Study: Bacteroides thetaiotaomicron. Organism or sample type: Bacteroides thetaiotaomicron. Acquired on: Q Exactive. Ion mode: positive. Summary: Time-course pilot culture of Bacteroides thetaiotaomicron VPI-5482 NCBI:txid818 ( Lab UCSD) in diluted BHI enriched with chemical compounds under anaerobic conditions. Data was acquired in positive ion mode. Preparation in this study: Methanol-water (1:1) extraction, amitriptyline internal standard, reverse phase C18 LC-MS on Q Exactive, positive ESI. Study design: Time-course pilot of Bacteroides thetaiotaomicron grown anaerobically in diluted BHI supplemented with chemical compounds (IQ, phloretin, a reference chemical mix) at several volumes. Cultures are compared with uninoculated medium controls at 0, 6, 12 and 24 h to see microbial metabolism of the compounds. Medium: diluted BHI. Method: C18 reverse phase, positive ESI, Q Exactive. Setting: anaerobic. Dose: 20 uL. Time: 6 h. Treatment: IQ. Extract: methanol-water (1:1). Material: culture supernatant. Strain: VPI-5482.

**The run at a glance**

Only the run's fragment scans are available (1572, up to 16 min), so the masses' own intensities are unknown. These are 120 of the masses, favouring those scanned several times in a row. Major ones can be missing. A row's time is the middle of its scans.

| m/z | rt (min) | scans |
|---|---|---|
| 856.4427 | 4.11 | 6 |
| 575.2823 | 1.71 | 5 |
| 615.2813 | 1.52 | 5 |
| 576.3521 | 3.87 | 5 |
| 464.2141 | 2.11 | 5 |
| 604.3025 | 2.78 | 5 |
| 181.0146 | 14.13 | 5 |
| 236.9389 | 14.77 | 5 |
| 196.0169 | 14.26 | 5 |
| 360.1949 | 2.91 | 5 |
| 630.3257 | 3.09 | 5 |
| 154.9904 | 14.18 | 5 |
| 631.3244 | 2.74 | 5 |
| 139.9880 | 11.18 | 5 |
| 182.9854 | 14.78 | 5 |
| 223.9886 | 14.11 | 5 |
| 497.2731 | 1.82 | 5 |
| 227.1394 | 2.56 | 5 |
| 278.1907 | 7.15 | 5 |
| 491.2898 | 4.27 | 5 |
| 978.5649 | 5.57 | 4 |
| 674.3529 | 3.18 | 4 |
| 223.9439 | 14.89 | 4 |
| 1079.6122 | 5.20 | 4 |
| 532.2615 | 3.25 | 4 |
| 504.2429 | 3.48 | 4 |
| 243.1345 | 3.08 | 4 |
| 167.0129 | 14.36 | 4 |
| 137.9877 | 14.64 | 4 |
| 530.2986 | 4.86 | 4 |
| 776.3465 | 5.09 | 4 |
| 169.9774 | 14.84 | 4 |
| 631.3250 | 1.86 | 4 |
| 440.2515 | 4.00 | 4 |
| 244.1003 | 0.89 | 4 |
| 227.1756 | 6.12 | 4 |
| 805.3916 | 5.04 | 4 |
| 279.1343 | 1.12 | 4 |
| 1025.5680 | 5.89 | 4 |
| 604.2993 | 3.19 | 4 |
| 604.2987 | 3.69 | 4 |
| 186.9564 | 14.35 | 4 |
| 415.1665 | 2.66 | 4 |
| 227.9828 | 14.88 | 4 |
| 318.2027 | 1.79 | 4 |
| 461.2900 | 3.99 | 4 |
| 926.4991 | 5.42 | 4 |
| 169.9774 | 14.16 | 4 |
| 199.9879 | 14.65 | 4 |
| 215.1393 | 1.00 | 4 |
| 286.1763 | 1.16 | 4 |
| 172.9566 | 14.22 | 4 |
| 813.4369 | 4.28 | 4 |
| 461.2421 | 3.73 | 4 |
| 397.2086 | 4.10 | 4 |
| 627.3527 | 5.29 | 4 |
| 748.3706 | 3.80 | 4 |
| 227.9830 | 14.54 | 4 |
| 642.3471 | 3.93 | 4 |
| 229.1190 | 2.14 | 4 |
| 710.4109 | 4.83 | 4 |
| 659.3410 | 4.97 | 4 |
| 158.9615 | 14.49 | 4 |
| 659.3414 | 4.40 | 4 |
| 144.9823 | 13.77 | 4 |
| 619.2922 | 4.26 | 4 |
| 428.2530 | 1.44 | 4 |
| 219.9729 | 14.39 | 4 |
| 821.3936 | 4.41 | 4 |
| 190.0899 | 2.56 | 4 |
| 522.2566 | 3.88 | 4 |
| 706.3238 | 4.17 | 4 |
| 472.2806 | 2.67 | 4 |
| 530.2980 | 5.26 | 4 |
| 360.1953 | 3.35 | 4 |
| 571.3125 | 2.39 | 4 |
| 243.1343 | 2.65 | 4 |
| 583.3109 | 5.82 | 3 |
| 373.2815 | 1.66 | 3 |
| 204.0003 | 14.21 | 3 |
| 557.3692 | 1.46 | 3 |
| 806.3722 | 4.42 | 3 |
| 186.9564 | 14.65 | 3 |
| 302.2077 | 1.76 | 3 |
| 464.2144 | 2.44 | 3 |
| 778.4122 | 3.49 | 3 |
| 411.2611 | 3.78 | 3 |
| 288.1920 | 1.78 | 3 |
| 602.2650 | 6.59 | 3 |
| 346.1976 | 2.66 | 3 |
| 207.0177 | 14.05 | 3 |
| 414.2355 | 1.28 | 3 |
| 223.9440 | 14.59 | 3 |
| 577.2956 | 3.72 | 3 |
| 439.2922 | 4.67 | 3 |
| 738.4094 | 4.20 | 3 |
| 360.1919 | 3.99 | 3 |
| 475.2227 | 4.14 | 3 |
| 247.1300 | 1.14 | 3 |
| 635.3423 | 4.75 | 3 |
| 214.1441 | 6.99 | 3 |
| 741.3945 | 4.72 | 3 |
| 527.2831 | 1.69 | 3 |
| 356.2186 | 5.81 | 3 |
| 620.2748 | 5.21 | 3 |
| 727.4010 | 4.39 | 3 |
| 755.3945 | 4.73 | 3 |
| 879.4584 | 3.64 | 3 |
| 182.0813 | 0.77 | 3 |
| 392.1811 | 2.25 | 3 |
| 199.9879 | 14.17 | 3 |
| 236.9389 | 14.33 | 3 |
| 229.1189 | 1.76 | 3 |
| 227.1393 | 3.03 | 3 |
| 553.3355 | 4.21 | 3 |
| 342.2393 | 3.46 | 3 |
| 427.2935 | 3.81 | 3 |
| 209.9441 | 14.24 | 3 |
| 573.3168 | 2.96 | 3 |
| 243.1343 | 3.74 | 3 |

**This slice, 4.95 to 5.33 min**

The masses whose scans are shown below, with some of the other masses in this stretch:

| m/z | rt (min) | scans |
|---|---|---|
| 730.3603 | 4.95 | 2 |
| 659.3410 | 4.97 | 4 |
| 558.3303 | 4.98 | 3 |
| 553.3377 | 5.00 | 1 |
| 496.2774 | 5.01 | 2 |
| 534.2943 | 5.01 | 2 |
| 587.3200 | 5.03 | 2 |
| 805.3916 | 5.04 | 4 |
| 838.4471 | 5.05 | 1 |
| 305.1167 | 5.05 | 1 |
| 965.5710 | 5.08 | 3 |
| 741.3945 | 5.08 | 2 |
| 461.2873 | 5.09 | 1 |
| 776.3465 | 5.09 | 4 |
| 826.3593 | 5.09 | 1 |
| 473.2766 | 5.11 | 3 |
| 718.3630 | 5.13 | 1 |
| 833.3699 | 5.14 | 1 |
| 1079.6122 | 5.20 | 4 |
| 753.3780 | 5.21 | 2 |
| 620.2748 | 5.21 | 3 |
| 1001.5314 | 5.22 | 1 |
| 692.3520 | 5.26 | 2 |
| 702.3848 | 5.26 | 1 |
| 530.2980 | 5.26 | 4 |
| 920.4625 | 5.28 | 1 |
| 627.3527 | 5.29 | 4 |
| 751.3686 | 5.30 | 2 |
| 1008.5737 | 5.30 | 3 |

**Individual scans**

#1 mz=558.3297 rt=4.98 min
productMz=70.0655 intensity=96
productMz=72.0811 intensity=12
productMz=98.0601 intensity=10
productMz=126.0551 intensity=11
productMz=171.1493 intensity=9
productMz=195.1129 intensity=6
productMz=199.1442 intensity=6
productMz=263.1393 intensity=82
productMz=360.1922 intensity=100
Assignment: Likely CC(C)C(N)C(=O)NC(C(=O)N1CCCC1C(=O)N1CCCC1C(=O)NC(Cc1ccccc1)C(=O)O)C(C)C or a close isomer (C29H43N5O6, [M+H]+). (p = 0.78).
Peaks: m/z 70.0655 C4H8N+; m/z 72.0811 C4H10N+; m/z 98.0601 C5H8NO+; m/z 126.0551 C6H8NO2+; m/z 171.1493 C9H19N2O+; m/z 195.1129 C10H15N2O2+; m/z 199.1442 C10H19N2O2+; m/z 263.1393 C14H19N2O3+; m/z 360.1922 C19H26N3O4+

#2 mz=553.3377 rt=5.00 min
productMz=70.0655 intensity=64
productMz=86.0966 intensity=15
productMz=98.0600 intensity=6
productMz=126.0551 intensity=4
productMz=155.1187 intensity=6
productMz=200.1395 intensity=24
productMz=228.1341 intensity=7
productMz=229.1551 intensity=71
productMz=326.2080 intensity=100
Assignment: [M+H]+ of C26H44N6O7; a weak lead is CCC(C)C(NC(=O)C(N)CC(N)=O)C(=O)N1CCCC1C(=O)N1CCCC1C(=O)NC(CC(C)C)C(=O)O or something close to it. A better scan would help confirm this. (p = 0.52).
Peaks: m/z 70.0655 C4H8N+; m/z 86.0966 C5H12N+; m/z 98.0600 C5H8NO+; m/z 126.0551 C6H8NO2+; m/z 155.1187 C8H15N2O+; m/z 200.1395 C9H18N3O2+; m/z 228.1341 C10H18N3O3+; m/z 229.1551 C11H21N2O3+; m/z 326.2080 C16H28N3O4+
Structure candidates for C26H44N6O7 [M+H]+, most likely first: CCC(C)C(NC(=O)C(N)CC(N)=O)C(=O)N1CCCC1C(=O)N1CCCC1C(=O)NC(CC(C)C)C(=O)O 0.28; CCC(C)C(NC(=O)C1CCCN1C(=O)C1CCCN1C(=O)C(NC(=O)C(N)CC(N)=O)C(C)CC)C(=O)O (in silico) 0.08; none of these 0.64

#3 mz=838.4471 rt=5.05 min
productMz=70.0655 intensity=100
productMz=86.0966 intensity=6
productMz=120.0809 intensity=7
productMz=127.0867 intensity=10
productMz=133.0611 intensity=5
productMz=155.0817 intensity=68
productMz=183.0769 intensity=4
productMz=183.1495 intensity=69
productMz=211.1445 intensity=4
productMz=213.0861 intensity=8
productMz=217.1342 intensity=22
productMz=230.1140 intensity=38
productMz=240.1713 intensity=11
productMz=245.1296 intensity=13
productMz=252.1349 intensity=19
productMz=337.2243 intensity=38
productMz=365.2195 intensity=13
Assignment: [M+H]+ of C41H59N9O10; a weak lead is CCC(C)C(NC(=O)C1CCCN1C(=O)CNC(=O)C1CCCN1C(=O)C(Cc1ccccc1)NC(=O)C1CCCN1)C(=O)N1CCCC1C(=O)NC(CC(N)=O)C(=O)O or something close to it. (p = 0.51). Class: Peptidomimetics.
Peaks: m/z 70.0655 C4H8N+; m/z 86.0966 C5H12N+; m/z 120.0809 C8H10N+; m/z 127.0867 C6H11N2O+; m/z 133.0611 C4H9N2O3+; m/z 155.0817 C7H11N2O2+; m/z 183.0769 C8H11N2O3+; m/z 183.1495 C10H19N2O+; m/z 211.1445 C11H19N2O2+; m/z 217.1342 C13H17N2O+; m/z 230.1140 C9H16N3O4+; m/z 240.1713 C12H22N3O2+; m/z 245.1296 C14H17N2O2+; m/z 252.1349 C12H18N3O3+; m/z 337.2243 C17H29N4O3+
Structure candidates for C41H59N9O10 [M+H]+, most likely first: CCC(C)C(NC(=O)C1CCCN1C(=O)CNC(=O)C1CCCN1C(=O)C(Cc1ccccc1)NC(=O)C1CCCN1)C(=O)N1CCCC1C(=O)NC(CC(N)=O)C(=O)O 0.42; CC(C)CC(NC(=O)C1CCCN1C(=O)CNC(=O)C1CCCN1C(=O)C(Cc1ccccc1)NC(=O)C1CCCN1)C(=O)N1CCCC1C(=O)NC(CC(N)=O)C(=O)O (in silico) 0.03; none of these 0.55

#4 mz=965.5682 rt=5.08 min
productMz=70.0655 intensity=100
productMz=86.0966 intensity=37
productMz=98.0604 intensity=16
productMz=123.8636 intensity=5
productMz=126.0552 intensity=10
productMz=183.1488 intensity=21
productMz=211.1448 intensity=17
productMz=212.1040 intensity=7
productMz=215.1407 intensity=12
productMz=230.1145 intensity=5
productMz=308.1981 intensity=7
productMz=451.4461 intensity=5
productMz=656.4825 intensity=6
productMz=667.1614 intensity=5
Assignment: Tentative composition C45H77N10O13+. (p = 0.61).
Peaks: m/z 70.0655 C4H8N+; m/z 86.0966 C5H12N+; m/z 98.0604 C5H8NO+; m/z 126.0552 C6H8NO2+; m/z 183.1488 C10H19N2O+; m/z 211.1448 C11H19N2O2+; m/z 212.1040 C9H14N3O3+; m/z 308.1981 C16H26N3O3+
Structure candidates for C45H76N10O13 [M+H]+, most likely first: CCC(C)C(N)C(=O)N1CCCC1C(=O)N1CCCC1C(=O)NC(CC(C)C)C(=O)NC(C(=O)NC(CCC(N)=O)C(=O)NC(C(=O)N1CCCC1C(=O)NC(C(=O)O)C(C)C)C(C)O)C(C)O 0.12; none of these 0.88

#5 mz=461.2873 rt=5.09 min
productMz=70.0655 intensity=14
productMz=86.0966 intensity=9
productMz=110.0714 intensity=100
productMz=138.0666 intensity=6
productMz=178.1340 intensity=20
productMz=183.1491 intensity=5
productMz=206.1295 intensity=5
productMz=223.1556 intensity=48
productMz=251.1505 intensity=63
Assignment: Tentative formulas, best first: C23H37N6O4+ 0.14. Small ions: 138.0666 C6H8N3O+, 110.0714 C5H8N3+, 86.0966 C5H12N+, 70.0655 C4H8N+. Possible markers: 110.0714 (histidine immonium).

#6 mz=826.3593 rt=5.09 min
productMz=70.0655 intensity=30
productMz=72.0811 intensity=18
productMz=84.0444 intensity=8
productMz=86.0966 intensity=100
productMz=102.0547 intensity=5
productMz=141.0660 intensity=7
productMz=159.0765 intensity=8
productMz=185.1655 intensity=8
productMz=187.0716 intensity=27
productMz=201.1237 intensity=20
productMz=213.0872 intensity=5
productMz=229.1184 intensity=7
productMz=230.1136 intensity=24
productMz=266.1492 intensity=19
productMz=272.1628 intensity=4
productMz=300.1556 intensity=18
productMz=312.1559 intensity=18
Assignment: Small ions: 159.0765 C6H11N2O3+, 141.0660 C6H9N2O2+, 102.0547 C4H8NO2+, 86.0966 C5H12N+, 84.0444 C4H6NO+, 72.0811 C4H10N+, 70.0655 C4H8N+. Possible markers: 86.0966 (leucine or isoleucine immonium), 70.0655 (proline immonium).

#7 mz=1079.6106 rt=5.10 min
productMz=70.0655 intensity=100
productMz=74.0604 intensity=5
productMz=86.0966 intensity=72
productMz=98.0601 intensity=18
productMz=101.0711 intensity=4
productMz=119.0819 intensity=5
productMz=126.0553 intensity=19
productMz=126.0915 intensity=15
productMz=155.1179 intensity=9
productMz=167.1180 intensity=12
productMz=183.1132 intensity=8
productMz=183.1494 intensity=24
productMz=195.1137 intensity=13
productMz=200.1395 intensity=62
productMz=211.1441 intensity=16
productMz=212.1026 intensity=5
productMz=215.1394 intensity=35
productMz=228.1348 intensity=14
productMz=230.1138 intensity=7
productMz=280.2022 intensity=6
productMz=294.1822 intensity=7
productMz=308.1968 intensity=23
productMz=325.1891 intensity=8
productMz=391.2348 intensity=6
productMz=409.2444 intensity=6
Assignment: [M+H]+ of C49H82N12O15; a weak lead is CCC(C)C(NC(=O)C(N)CC(N)=O)C(=O)N1CCCC1C(=O)N1CCCC1C(=O)NC(CC(C)C)C(=O)NC(C(=O)NC(CCC(N)=O)C(=O)NC(C(=O)N1CCCC1C(=O)NC(C(=O)O)C(C)C)C(C)O)C(C)O or something close to it. (p = 0.52).
Peaks: m/z 70.0655 C4H8N+; m/z 74.0604 C3H8NO+; m/z 86.0966 C5H12N+; m/z 98.0601 C5H8NO+; m/z 101.0711 C4H9N2O+; m/z 119.0819 C4H11N2O2+; m/z 126.0553 C6H8NO2+; m/z 126.0915 C7H12NO+; m/z 155.1179 C8H15N2O+; m/z 167.1180 C9H15N2O+; m/z 183.1132 C9H15N2O2+; m/z 183.1494 C10H19N2O+; m/z 195.1137 C10H15N2O2+; m/z 200.1395 C9H18N3O2+; m/z 211.1441 C11H19N2O2+; m/z 212.1026 C9H14N3O3+; m/z 215.1394 C10H19N2O3+; m/z 228.1348 C10H18N3O3+; m/z 230.1138 C9H16N3O4+; m/z 280.2022 C15H26N3O2+; m/z 294.1822 C15H24N3O3+; m/z 308.1968 C16H26N3O3+; m/z 325.1891 C16H21N8+
Structure candidates for C49H82N12O15 [M+H]+, most likely first: CCC(C)C(NC(=O)C(N)CC(N)=O)C(=O)N1CCCC1C(=O)N1CCCC1C(=O)NC(CC(C)C)C(=O)NC(C(=O)NC(CCC(N)=O)C(=O)NC(C(=O)N1CCCC1C(=O)NC(C(=O)O)C(C)C)C(C)O)C(C)O 0.25; none of these 0.75

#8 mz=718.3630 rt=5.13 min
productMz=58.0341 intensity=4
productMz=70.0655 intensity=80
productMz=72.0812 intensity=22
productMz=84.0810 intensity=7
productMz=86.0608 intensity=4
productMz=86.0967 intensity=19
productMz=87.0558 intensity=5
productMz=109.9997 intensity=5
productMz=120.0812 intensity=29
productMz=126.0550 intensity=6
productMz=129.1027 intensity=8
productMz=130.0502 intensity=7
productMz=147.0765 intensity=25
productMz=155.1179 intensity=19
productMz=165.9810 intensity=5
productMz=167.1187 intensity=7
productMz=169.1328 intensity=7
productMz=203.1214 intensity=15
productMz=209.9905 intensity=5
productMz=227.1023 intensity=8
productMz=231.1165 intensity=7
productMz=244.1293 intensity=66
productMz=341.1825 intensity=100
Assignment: Tentative composition C34H52N7O8S+. A better scan would help confirm this. (p = 0.69).
Peaks: m/z 70.0655 C4H8N+; m/z 72.0812 C4H10N+; m/z 84.0810 C5H10N+; m/z 86.0608 C4H8NO+; m/z 86.0967 C5H12N+; m/z 87.0558 C3H7N2O+; m/z 120.0812 C8H10N+; m/z 126.0550 C6H8NO2+; m/z 129.1027 C6H13N2O+; m/z 130.0502 C5H8NO3+; m/z 147.0765 C5H11N2O3+; m/z 155.1179 C8H15N2O+; m/z 165.9810 C3H4NO5S+; m/z 167.1187 C9H15N2O+; m/z 169.1328 C9H17N2O+; m/z 203.1214 C9H19N2OS+; m/z 227.1023 C10H15N2O4+; m/z 244.1293 C10H18N3O4+; m/z 341.1825 C15H25N4O5+
Structure candidates for C34H51N7O8S [M+H]+, most likely first: CSCCC(NC(=O)C(N)C(C)C)C(=O)NC(Cc1ccccc1)C(=O)N1CCCC1C(=O)N1CCCC1C(=O)NC(CCC(N)=O)C(=O)O 0.36; none of these 0.64

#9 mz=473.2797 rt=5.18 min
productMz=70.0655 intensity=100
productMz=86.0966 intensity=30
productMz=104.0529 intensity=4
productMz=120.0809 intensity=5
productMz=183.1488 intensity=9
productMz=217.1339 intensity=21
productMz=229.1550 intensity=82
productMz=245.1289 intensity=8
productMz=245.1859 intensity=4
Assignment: Tentative formulas, best first: C22H41N4O5S+ 0.21. Small ions: 120.0809 C8H10N+, 86.0966 C5H12N+, 70.0655 C4H8N+. Possible markers: 86.0966 (leucine or isoleucine immonium), 70.0655 (proline immonium).

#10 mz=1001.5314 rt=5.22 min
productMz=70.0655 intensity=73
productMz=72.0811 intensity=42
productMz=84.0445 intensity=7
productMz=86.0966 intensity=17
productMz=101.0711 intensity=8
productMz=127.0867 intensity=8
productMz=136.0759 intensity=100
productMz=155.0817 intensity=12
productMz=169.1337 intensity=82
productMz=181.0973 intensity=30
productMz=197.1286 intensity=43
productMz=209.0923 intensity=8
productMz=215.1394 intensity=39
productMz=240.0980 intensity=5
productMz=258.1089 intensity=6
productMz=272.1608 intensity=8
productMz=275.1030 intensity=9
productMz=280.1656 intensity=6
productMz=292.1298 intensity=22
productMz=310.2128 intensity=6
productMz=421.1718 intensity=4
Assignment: Likely CC(C)CC(NC(=O)C(NC(=O)C1CCCN1C(=O)C(CCC(=O)O)NC(=O)C(CCC(N)=O)NC(=O)C(N)Cc1ccc(O)cc1)C(C)C)C(=O)NCC(=O)N1CCCC1C(=O)NC(C(=O)O)C(C)C or a close isomer (C47H72N10O14, [M+H]+). (p = 0.74).
Peaks: m/z 70.0655 C4H8N+; m/z 72.0811 C4H10N+; m/z 84.0445 C4H6NO+; m/z 86.0966 C5H12N+; m/z 101.0711 C4H9N2O+; m/z 127.0867 C6H11N2O+; m/z 136.0759 C8H10NO+; m/z 155.0817 C7H11N2O2+; m/z 169.1337 C9H17N2O+; m/z 181.0973 C9H13N2O2+; m/z 197.1286 C10H17N2O2+; m/z 209.0923 C10H13N2O3+; m/z 215.1394 C10H19N2O3+; m/z 240.0980 C10H14N3O4+; m/z 258.1089 C10H16N3O5+; m/z 272.1608 C12H22N3O4+; m/z 275.1030 C14H15N2O4+; m/z 280.1656 C14H22N3O3+; m/z 310.2128 C16H28N3O3+

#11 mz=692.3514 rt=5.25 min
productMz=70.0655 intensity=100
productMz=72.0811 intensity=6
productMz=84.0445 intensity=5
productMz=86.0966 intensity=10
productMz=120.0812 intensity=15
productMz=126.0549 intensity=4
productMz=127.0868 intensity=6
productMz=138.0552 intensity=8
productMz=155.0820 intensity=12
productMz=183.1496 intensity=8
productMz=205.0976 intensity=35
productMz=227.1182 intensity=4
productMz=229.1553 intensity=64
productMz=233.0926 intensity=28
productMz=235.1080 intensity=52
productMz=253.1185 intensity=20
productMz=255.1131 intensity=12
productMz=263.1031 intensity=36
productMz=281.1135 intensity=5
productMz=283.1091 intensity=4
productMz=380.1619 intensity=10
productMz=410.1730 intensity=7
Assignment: Ion C33H50N5O11+, likely [M+H]+ of C33H49N5O11; structure open. A better scan would help confirm this. (p = 0.72).
Peaks: m/z 70.0655 C4H8N+; m/z 72.0811 C4H10N+; m/z 84.0445 C4H6NO+; m/z 86.0966 C5H12N+; m/z 120.0812 C8H10N+; m/z 126.0549 C6H8NO2+; m/z 127.0868 C6H11N2O+; m/z 138.0552 C7H8NO2+; m/z 155.0820 C7H11N2O2+; m/z 183.1496 C10H19N2O+; m/z 205.0976 C11H13N2O2+; m/z 227.1182 C14H15N2O+; m/z 229.1553 C11H21N2O3+; m/z 233.0926 C12H13N2O3+; m/z 235.1080 C12H15N2O3+; m/z 253.1185 C12H17N2O4+; m/z 255.1131 C15H15N2O2+; m/z 263.1031 C13H15N2O4+; m/z 281.1135 C13H17N2O5+

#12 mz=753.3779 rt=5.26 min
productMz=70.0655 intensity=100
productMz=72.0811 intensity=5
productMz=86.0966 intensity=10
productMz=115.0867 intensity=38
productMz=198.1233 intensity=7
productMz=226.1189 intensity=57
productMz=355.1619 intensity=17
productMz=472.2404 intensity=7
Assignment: Ion C33H53N8O12+, likely [M+H]+ of C33H52N8O12; structure open. (p = 0.78).
Peaks: m/z 70.0655 C4H8N+; m/z 72.0811 C4H10N+; m/z 86.0966 C5H12N+; m/z 115.0867 C5H11N2O+; m/z 198.1233 C9H16N3O2+; m/z 226.1189 C10H16N3O3+
Structure candidates for C33H52N8O12 [M+H]+, most likely first: CC(C)CC(NC(=O)CNC(=O)C1CCC(=O)N1)C(=O)N1CCCC1C(=O)NC(CCC(N)=O)C(=O)NC(CCC(=O)O)C(=O)NC(C(=O)O)C(C)C (in silico) 0.06; CCC(C)C(NC(=O)CNC(=O)C1CCC(=O)N1)C(=O)N1CCCC1C(=O)NC(CCC(N)=O)C(=O)NC(CCC(=O)O)C(=O)NC(C(=O)O)C(C)C (in silico) 0.04; none of these 0.90

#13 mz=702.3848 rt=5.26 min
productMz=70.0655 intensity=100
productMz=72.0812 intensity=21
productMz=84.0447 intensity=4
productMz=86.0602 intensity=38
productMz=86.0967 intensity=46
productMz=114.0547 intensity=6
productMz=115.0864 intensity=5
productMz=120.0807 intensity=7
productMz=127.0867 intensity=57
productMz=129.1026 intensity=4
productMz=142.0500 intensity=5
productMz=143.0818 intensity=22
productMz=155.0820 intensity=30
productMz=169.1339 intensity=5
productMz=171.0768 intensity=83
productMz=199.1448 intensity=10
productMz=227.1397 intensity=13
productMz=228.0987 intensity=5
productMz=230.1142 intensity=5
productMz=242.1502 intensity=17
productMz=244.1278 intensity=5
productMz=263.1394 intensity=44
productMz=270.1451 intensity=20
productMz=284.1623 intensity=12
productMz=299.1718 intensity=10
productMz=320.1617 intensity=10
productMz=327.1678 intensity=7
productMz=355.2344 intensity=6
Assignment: Tentative composition C34H52N7O9+. (p = 0.76).
Peaks: m/z 70.0655 C4H8N+; m/z 72.0812 C4H10N+; m/z 84.0447 C4H6NO+; m/z 86.0602 C4H8NO+; m/z 86.0967 C5H12N+; m/z 114.0547 C5H8NO2+; m/z 115.0864 C5H11N2O+; m/z 120.0807 C8H10N+; m/z 127.0867 C6H11N2O+; m/z 129.1026 C6H13N2O+; m/z 142.0500 C6H8NO3+; m/z 143.0818 C6H11N2O2+; m/z 155.0820 C7H11N2O2+; m/z 169.1339 C9H17N2O+; m/z 171.0768 C7H11N2O3+; m/z 199.1448 C10H19N2O2+; m/z 227.1397 C11H19N2O3+; m/z 242.1502 C11H20N3O3+; m/z 263.1394 C14H19N2O3+; m/z 270.1451 C12H20N3O4+; m/z 284.1623 C14H18N7+; m/z 299.1718 C13H23N4O4+; m/z 355.2344 C17H31N4O4+

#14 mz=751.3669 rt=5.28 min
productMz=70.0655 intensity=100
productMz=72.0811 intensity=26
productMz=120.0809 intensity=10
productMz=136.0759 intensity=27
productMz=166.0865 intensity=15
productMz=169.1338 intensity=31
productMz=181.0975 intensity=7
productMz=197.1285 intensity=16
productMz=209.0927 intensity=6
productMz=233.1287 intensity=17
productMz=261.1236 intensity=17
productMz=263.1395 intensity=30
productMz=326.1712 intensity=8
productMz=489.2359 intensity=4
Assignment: [M+H]+ of C38H50N6O10; a weak lead is CC(C)C(NC(=O)C1CCCN1C(=O)C(N)Cc1ccc(O)cc1)C(=O)NC(CCC(=O)O)C(=O)N1CCCC1C(=O)NC(Cc1ccccc1)C(=O)O or something close to it. (p = 0.63). Class: Carboxylic acids and derivatives.
Peaks: m/z 70.0655 C4H8N+; m/z 72.0811 C4H10N+; m/z 120.0809 C8H10N+; m/z 136.0759 C8H10NO+; m/z 166.0865 C9H12NO2+; m/z 169.1338 C9H17N2O+; m/z 181.0975 C9H13N2O2+; m/z 197.1285 C10H17N2O2+; m/z 209.0927 C10H13N2O3+; m/z 233.1287 C13H17N2O2+; m/z 261.1236 C14H17N2O3+; m/z 263.1395 C14H19N2O3+; m/z 326.1712 C15H24N3O5+; m/z 489.2359 C24H33N4O7+

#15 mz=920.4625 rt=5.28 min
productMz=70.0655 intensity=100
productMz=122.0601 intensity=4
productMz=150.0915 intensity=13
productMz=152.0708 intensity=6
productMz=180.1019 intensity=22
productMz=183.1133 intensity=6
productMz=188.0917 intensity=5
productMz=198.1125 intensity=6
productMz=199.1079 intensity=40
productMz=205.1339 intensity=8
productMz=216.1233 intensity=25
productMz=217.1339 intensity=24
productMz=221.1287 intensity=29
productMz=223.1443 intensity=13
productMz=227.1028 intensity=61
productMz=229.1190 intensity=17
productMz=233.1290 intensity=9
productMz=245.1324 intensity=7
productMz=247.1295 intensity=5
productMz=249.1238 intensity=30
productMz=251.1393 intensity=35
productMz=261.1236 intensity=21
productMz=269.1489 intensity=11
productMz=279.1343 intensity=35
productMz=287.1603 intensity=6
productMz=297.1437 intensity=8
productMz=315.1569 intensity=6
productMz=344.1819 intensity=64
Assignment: Small ions: 152.0708 C8H10NO2+, 150.0915 C9H12NO+, 70.0655 C4H8N+. Possible markers: 70.0655 (proline immonium).

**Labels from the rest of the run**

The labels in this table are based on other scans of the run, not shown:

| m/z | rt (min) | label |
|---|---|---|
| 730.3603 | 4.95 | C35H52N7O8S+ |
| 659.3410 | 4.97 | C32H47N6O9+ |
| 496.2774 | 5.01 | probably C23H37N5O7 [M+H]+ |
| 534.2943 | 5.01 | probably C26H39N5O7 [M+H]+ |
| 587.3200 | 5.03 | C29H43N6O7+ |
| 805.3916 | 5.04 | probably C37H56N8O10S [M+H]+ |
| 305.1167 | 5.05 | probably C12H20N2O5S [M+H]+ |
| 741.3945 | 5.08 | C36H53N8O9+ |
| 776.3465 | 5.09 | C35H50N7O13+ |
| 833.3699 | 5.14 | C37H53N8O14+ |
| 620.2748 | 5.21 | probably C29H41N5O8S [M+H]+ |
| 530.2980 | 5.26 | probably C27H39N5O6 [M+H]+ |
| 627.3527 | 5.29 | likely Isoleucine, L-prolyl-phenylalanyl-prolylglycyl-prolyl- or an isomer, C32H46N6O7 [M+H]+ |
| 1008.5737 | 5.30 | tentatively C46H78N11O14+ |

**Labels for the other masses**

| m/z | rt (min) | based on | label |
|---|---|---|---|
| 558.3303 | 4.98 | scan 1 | likely CC(C)C(N)C(=O)NC(C(=O)N1CCCC1C(=O)N1CCCC1C(=O)NC(Cc1ccccc1)C(=O)O)C(C)C or an isomer, C29H43N5O6 [M+H]+ |
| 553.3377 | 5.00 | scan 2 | tentatively CCC(C)C(NC(=O)C(N)CC(N)=O)C(=O)N1CCCC1C(=O)N1CCCC1C(=O)NC(CC(C)C)C(=O)O or an isomer, C26H44N6O7 [M+H]+ |
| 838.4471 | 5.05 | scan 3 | tentatively CCC(C)C(NC(=O)C1CCCN1C(=O)CNC(=O)C1CCCN1C(=O)C(Cc1ccccc1)NC(=O)C1CCCN1)C(=O)N1CCCC1C(=O)NC(CC(N)=O)C(=O)O or an isomer, C41H59N9O10 [M+H]+ |
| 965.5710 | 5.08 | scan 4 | tentatively C45H77N10O13+ |
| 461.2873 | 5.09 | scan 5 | not assigned |
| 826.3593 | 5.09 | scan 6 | not assigned |
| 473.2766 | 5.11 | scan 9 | not assigned |
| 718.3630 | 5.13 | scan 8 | tentatively C34H52N7O8S+ |
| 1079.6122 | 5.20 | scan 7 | tentatively CCC(C)C(NC(=O)C(N)CC(N)=O)C(=O)N1CCCC1C(=O)N1CCCC1C(=O)NC(CC(C)C)C(=O)NC(C(=O)NC(CCC(N)=O)C(=O)NC(C(=O)N1CCCC1C(=O)NC(C(=O)O)C(C)C)C(C)O)C(C)O or an isomer, C49H82N12O15 [M+H]+ |
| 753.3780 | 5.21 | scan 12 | probably C33H52N8O12 [M+H]+ |
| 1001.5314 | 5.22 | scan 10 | likely CC(C)CC(NC(=O)C(NC(=O)C1CCCN1C(=O)C(CCC(=O)O)NC(=O)C(CCC(N)=O)NC(=O)C(N)Cc1ccc(O)cc1)C(C)C)C(=O)NCC(=O)N1CCCC1C(=O)NC(C(=O)O)C(C)C or an isomer, C47H72N10O14 [M+H]+ |
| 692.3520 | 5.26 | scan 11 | probably C33H49N5O11 [M+H]+ |
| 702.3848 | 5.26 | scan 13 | tentatively C34H52N7O9+ |
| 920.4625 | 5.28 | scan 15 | not assigned |
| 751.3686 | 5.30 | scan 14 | tentatively CC(C)C(NC(=O)C1CCCN1C(=O)C(N)Cc1ccc(O)cc1)C(=O)NC(CCC(=O)O)C(=O)N1CCCC1C(=O)NC(Cc1ccccc1)C(=O)O or an isomer, C38H50N6O10 [M+H]+ |